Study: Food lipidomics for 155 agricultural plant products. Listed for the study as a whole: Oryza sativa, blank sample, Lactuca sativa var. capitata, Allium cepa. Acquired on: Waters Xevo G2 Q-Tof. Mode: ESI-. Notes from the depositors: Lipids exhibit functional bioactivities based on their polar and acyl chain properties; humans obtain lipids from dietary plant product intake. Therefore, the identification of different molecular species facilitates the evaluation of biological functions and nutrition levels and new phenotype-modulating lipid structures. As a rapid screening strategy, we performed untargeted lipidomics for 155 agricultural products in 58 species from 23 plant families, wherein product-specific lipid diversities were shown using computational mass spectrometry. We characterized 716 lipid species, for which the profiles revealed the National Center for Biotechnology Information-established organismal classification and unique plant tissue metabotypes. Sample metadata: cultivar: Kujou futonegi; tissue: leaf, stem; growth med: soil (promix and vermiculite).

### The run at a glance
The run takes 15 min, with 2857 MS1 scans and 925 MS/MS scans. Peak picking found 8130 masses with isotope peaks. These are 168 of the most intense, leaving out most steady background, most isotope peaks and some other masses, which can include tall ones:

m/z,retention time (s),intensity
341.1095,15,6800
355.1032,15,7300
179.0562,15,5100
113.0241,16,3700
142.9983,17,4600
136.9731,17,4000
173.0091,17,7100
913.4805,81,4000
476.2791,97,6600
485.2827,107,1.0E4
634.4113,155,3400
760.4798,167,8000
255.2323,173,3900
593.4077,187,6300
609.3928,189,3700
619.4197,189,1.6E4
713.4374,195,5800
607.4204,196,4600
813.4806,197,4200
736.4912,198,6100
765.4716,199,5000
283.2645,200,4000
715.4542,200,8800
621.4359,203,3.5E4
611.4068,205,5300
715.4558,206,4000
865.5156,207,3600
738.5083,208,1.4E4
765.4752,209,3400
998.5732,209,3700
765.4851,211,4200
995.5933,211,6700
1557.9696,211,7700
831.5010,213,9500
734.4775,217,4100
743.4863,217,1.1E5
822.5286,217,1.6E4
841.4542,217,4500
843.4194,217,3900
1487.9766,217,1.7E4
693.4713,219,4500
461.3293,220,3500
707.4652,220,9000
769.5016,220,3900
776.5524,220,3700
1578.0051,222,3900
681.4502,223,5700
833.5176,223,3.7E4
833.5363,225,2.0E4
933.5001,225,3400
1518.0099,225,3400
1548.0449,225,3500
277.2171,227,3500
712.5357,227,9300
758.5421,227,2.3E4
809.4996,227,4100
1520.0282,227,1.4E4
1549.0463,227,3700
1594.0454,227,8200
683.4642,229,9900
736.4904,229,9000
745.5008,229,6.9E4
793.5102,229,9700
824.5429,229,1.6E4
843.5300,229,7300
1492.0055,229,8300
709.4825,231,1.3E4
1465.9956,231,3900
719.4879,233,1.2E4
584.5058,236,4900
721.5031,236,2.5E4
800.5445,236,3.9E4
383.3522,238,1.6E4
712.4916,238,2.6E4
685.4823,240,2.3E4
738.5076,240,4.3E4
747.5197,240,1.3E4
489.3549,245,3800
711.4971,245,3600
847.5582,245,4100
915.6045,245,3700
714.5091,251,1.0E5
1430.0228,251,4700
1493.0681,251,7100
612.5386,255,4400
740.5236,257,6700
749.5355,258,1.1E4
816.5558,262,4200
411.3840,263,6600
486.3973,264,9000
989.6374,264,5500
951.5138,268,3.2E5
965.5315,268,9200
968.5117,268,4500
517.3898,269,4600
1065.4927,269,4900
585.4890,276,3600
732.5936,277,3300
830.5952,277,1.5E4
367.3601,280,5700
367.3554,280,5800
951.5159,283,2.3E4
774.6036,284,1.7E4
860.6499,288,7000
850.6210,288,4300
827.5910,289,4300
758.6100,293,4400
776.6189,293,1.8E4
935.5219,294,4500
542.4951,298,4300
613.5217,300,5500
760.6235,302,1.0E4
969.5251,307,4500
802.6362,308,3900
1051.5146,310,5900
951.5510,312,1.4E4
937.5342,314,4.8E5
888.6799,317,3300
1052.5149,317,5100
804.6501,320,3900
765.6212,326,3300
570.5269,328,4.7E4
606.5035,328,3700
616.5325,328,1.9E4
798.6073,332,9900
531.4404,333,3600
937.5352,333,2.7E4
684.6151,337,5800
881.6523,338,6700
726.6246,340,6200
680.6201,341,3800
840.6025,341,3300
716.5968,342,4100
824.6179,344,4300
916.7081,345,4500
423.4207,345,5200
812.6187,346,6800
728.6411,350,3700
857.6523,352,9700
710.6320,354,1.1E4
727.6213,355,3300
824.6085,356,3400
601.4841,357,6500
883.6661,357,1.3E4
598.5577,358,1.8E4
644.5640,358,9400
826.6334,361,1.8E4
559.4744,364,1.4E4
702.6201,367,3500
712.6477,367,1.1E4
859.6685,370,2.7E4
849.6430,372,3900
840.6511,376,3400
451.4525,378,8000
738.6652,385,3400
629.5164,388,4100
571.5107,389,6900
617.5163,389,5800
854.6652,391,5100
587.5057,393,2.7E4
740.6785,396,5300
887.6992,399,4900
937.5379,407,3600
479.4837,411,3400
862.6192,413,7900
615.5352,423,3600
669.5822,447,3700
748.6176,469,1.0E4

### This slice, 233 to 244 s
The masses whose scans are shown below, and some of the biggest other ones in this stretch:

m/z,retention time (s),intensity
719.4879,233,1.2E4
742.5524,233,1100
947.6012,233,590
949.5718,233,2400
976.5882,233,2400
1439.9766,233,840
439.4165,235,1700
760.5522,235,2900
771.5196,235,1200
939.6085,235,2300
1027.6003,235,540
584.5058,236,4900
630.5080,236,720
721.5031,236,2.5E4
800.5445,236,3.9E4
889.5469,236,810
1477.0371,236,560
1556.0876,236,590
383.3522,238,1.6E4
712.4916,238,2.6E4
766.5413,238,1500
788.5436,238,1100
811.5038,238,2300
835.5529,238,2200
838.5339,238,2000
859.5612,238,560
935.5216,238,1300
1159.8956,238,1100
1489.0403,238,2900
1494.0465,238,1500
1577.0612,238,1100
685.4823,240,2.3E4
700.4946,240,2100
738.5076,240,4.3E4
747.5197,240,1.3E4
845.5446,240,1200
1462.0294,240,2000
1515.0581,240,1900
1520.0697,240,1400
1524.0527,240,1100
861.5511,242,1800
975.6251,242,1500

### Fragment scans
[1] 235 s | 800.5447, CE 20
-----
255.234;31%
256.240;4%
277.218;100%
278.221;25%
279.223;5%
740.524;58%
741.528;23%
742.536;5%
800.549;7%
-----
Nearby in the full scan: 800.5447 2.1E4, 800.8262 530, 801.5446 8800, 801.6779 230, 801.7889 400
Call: [M+HCOO]- of PC 16:0_18:3, C42H78NO8P (rule-based lipid annotation). Double-bond positions are not determined.
Peak formulas, by exact mass: m/z 255.234 C16H31O2-; m/z 277.218 C18H29O2-; m/z 740.524 C41H75NO8P- (C2H4O2 lost); m/z 742.536 C41H77NO8P- (C2H2O2 lost); m/z 800.549 precursor

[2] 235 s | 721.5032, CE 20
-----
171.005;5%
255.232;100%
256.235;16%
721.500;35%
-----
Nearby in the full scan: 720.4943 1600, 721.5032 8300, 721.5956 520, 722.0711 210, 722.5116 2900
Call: PG 16:0_16:0, C38H75O10P, [M-H]- (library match). (phosphatidylglycerol (or its isomer BMP)).
Peak formulas, by exact mass: m/z 255.232 C16H31O2-; m/z 721.500 precursor

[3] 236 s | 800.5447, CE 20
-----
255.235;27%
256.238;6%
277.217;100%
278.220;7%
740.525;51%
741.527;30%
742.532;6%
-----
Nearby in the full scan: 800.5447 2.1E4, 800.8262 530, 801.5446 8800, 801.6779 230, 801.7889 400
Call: Level 3: PC 16:0_18:3 | C42H78NO8P | [M+HCOO]-.
Peak formulas, by exact mass: m/z 255.235 C16H31O2-; m/z 277.217 C18H29O2-; m/z 740.525 C41H75NO8P- (C2H4O2 lost); m/z 741.527 C41H76NO8P-•

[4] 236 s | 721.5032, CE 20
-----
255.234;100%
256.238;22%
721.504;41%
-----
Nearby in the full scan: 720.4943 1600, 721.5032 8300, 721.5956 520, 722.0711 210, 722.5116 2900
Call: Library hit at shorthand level: PG 16:0_16:0 | C38H75O10P | [M-H]-. Class: phosphatidylglycerol (or its isomer BMP).
Peak formulas, by exact mass: m/z 255.234 C16H31O2-; m/z 721.504 precursor

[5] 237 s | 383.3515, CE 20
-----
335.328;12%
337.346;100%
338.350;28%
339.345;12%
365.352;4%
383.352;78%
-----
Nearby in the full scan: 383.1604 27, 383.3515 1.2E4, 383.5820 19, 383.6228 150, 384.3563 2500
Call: Composition C24H47O3-; not identified further. A better scan would help confirm this. Estimated probability 0.97.
Peak formulas, by exact mass: m/z 337.346 C23H45O- (CH2O2 lost); m/z 383.352 precursor

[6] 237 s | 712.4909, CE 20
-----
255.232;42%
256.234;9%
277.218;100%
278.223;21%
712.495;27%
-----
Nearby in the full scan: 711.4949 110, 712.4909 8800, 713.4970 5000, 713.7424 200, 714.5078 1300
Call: Level 3: PE 16:0_18:3 | C39H72NO8P | [M-H]-. Chain lengths come from the fragments; sn-positions and double-bond positions are open.
Peak formulas, by exact mass: m/z 255.232 C16H31O2-; m/z 277.218 C18H29O2-; m/z 712.495 precursor

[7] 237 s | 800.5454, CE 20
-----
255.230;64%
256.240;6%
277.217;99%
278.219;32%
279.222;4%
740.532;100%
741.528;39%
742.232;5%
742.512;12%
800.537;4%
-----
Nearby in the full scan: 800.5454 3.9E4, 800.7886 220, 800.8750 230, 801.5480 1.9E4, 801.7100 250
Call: Composition C43H79NO10P-; not identified further.

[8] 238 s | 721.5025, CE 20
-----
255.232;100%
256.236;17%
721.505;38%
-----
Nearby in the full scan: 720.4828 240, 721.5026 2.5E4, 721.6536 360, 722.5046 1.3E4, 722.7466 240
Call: phosphatidylglycerol (or its isomer BMP); PG 16:0_16:0; C38H75O10P; [M-H]-.
Peak formulas, by exact mass: m/z 255.232 C16H31O2-; m/z 721.505 precursor

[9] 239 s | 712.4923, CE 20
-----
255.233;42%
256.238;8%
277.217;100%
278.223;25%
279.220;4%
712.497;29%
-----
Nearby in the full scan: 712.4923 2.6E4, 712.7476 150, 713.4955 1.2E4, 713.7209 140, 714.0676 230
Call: C39H71NO8P-; most likely C39H72NO8P as [M-H]-. No structure assigned. Estimated probability 1.00. Likely class: Glycerophospholipids.
Peak formulas, by exact mass: m/z 255.233 C16H31O2-; m/z 277.217 C18H29O2-; m/z 712.497 precursor

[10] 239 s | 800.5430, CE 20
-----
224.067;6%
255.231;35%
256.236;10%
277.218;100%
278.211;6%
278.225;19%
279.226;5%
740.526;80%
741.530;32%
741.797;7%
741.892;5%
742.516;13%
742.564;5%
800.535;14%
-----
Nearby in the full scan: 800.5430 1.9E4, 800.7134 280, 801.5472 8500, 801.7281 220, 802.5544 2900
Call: phosphatidylcholine; PC 16:0_18:3; C42H78NO8P; [M+HCOO]-.
Peak formulas, by exact mass: m/z 255.231 C16H31O2-; m/z 277.218 C18H29O2-; m/z 278.211 C17H28NO2-; m/z 740.526 C41H75NO8P- (C2H4O2 lost); m/z 742.516 C41H75O9P-•; m/z 800.535 precursor

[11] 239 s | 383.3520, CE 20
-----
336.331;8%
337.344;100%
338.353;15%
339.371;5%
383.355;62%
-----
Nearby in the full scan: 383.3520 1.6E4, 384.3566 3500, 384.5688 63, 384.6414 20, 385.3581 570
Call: Composition C24H47O3-; not identified further. A better scan would help confirm this.

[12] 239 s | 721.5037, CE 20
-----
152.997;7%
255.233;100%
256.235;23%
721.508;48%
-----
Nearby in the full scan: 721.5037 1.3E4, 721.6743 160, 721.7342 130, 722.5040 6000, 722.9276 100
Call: [M-H]- of PG 16:0_16:0, C38H75O10P (rule-based lipid annotation).
Peak formulas, by exact mass: m/z 255.233 C16H31O2-; m/z 721.508 precursor

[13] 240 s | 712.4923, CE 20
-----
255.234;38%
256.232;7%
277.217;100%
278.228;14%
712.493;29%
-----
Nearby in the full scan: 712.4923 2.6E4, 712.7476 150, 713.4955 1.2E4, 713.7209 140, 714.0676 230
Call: C39H71NO8P-; most likely C39H72NO8P as [M-H]-. No structure assigned. Estimated probability 0.98. Likely class: Glycerophospholipids.
Peak formulas, by exact mass: m/z 255.234 C16H31O2-; m/z 277.217 C18H29O2-; m/z 712.493 precursor

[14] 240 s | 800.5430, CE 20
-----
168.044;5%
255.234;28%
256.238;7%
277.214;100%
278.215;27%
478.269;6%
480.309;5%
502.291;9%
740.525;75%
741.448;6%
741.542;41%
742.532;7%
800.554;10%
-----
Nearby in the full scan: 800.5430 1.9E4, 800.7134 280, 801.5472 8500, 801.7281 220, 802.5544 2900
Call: PC 16:0_18:3, C42H78NO8P, [M+HCOO]-; phosphatidylcholine by its class-specific fragments. Chain lengths come from the fragments; sn-positions and double-bond positions are open.
Peak formulas, by exact mass: m/z 255.234 C16H31O2-; m/z 480.309 C23H47NO7P-; m/z 502.291 C25H45NO7P-; m/z 740.525 C41H75NO8P- (C2H4O2 lost); m/z 741.542 C42H78O8P- (CHNO2 lost); m/z 742.532 C41H77NO8P- (C2H2O2 lost)

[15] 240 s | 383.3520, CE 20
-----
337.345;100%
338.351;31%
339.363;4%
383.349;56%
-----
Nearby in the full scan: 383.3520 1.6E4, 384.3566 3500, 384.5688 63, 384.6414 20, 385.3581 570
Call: Composition C24H47O3-; not identified further. Estimated probability 1.00. Likely class: Fatty Acyls.
Peak formulas, by exact mass: m/z 337.345 C23H45O- (CH2O2 lost); m/z 339.363 C23H47O- (CO2 lost); m/z 383.349 precursor

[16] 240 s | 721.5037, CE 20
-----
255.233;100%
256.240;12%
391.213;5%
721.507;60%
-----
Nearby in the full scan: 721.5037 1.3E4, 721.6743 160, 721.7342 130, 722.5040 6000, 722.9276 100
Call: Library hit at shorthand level: PG 16:0_16:0 | C38H75O10P | [M-H]-. Belongs to phosphatidylglycerol (or its isomer BMP).
Peak formulas, by exact mass: m/z 255.233 C16H31O2-; m/z 721.507 precursor

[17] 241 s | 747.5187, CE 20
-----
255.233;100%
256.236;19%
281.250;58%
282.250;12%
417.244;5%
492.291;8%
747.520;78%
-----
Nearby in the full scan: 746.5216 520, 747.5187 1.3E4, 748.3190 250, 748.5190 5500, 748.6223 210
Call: Level 3: PG 16:0_18:1 | C40H77O10P | [M-H]-.
Peak formulas, by exact mass: m/z 255.233 C16H31O2-; m/z 281.250 C18H33O2-; m/z 417.244 C21H38O6P-; m/z 747.520 precursor

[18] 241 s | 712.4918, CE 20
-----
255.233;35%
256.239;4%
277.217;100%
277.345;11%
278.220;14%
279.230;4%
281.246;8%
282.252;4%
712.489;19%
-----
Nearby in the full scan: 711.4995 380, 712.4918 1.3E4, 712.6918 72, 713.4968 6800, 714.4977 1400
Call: phosphatidylethanolamine; PE 16:0_18:3; C39H72NO8P; [M-H]-.
Peak formulas, by exact mass: m/z 255.233 C16H31O2-; m/z 277.217 C18H29O2-; m/z 712.489 precursor

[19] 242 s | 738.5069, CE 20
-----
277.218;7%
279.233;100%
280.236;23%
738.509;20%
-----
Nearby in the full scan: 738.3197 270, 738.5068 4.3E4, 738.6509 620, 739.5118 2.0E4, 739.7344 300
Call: [M-H]- of PE 18:2_18:2, C41H74NO8P (rule-based lipid annotation).
Peak formulas, by exact mass: m/z 277.218 C18H29O2-; m/z 279.233 C18H31O2-; m/z 738.509 precursor

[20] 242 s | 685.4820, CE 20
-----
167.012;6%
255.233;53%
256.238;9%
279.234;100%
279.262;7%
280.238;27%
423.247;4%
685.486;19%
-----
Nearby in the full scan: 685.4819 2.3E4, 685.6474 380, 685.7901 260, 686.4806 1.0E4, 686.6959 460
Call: C38H70O8P-; most likely C38H71O8P as [M-H]-. No structure assigned. Estimated probability 0.99. Likely class: Glycerophospholipids.
Peak formulas, by exact mass: m/z 255.233 C16H31O2-; m/z 279.234 C18H31O2-; m/z 685.486 precursor
Candidates for C38H71O8P [M-H]-, with the chance of each: CCCCCC=CCC=CCCCCCCCC(=O)OCC(COP(=O)(O)OC)OC(=O)CCCCCCCCCCCCCCC (in silico), p=0.13; CCCCCCC=CCCCCCCCC(=O)OCC(COP(=O)(O)OC)OC(=O)CCCCCCCC=CCCCCCCCC, p=0.11; CCCCCCCC=CCCCCCCCC(=O)OCC(COP(=O)(O)OC)OC(=O)CCCCCCCC=CCCCCCCC, p=0.04; something else, p=0.72

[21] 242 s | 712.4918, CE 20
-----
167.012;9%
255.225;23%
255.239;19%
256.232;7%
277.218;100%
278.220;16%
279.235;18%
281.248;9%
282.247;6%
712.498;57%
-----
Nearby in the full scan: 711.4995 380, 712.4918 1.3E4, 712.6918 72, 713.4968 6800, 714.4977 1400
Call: Tentative: PE 34:3 (C39H72NO8P, [M-H]-). Compound class: phosphatidylethanolamine.
Peak formulas, by exact mass: m/z 277.218 C18H29O2-; m/z 712.498 precursor

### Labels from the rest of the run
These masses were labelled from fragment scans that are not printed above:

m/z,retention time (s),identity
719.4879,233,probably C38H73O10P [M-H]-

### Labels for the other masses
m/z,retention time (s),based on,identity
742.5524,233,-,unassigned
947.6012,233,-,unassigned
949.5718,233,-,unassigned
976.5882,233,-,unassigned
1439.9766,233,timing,probably [2M-H]- of the molecule that gives 719.4879 (C38H73O10P)
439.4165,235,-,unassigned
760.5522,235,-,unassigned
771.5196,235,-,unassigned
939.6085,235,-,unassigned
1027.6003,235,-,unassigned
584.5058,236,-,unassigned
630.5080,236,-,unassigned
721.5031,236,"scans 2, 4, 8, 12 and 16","putatively PG 16:0_16:0 or its isomer BMP, C38H75O10P [M-H]-"
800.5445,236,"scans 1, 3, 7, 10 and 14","PC 16:0_18:3, C42H78NO8P [M+HCOO]-"
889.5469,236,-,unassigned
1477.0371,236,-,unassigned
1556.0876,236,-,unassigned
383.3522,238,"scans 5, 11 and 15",probably C24H47O3-
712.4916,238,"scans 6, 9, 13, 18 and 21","PE 16:0_18:3, C39H72NO8P [M-H]-"
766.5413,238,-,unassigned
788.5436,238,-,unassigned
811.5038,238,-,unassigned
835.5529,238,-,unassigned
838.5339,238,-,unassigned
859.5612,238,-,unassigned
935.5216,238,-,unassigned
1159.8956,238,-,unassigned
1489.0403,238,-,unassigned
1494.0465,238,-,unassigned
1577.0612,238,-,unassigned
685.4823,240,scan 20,probably C38H71O8P [M-H]-
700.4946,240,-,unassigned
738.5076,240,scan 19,"PE 18:2_18:2, C41H74NO8P [M-H]-"
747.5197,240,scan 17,"PG 16:0_18:1 or its isomer BMP, C40H77O10P [M-H]-"
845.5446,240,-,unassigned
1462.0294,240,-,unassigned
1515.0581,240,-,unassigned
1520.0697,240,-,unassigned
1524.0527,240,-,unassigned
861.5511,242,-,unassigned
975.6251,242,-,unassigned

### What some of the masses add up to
- At 233 s, 2 masses probably come from one molecule, C38H73O10P: 719.4879 [M-H]- and 1439.9766 [2M-H]-.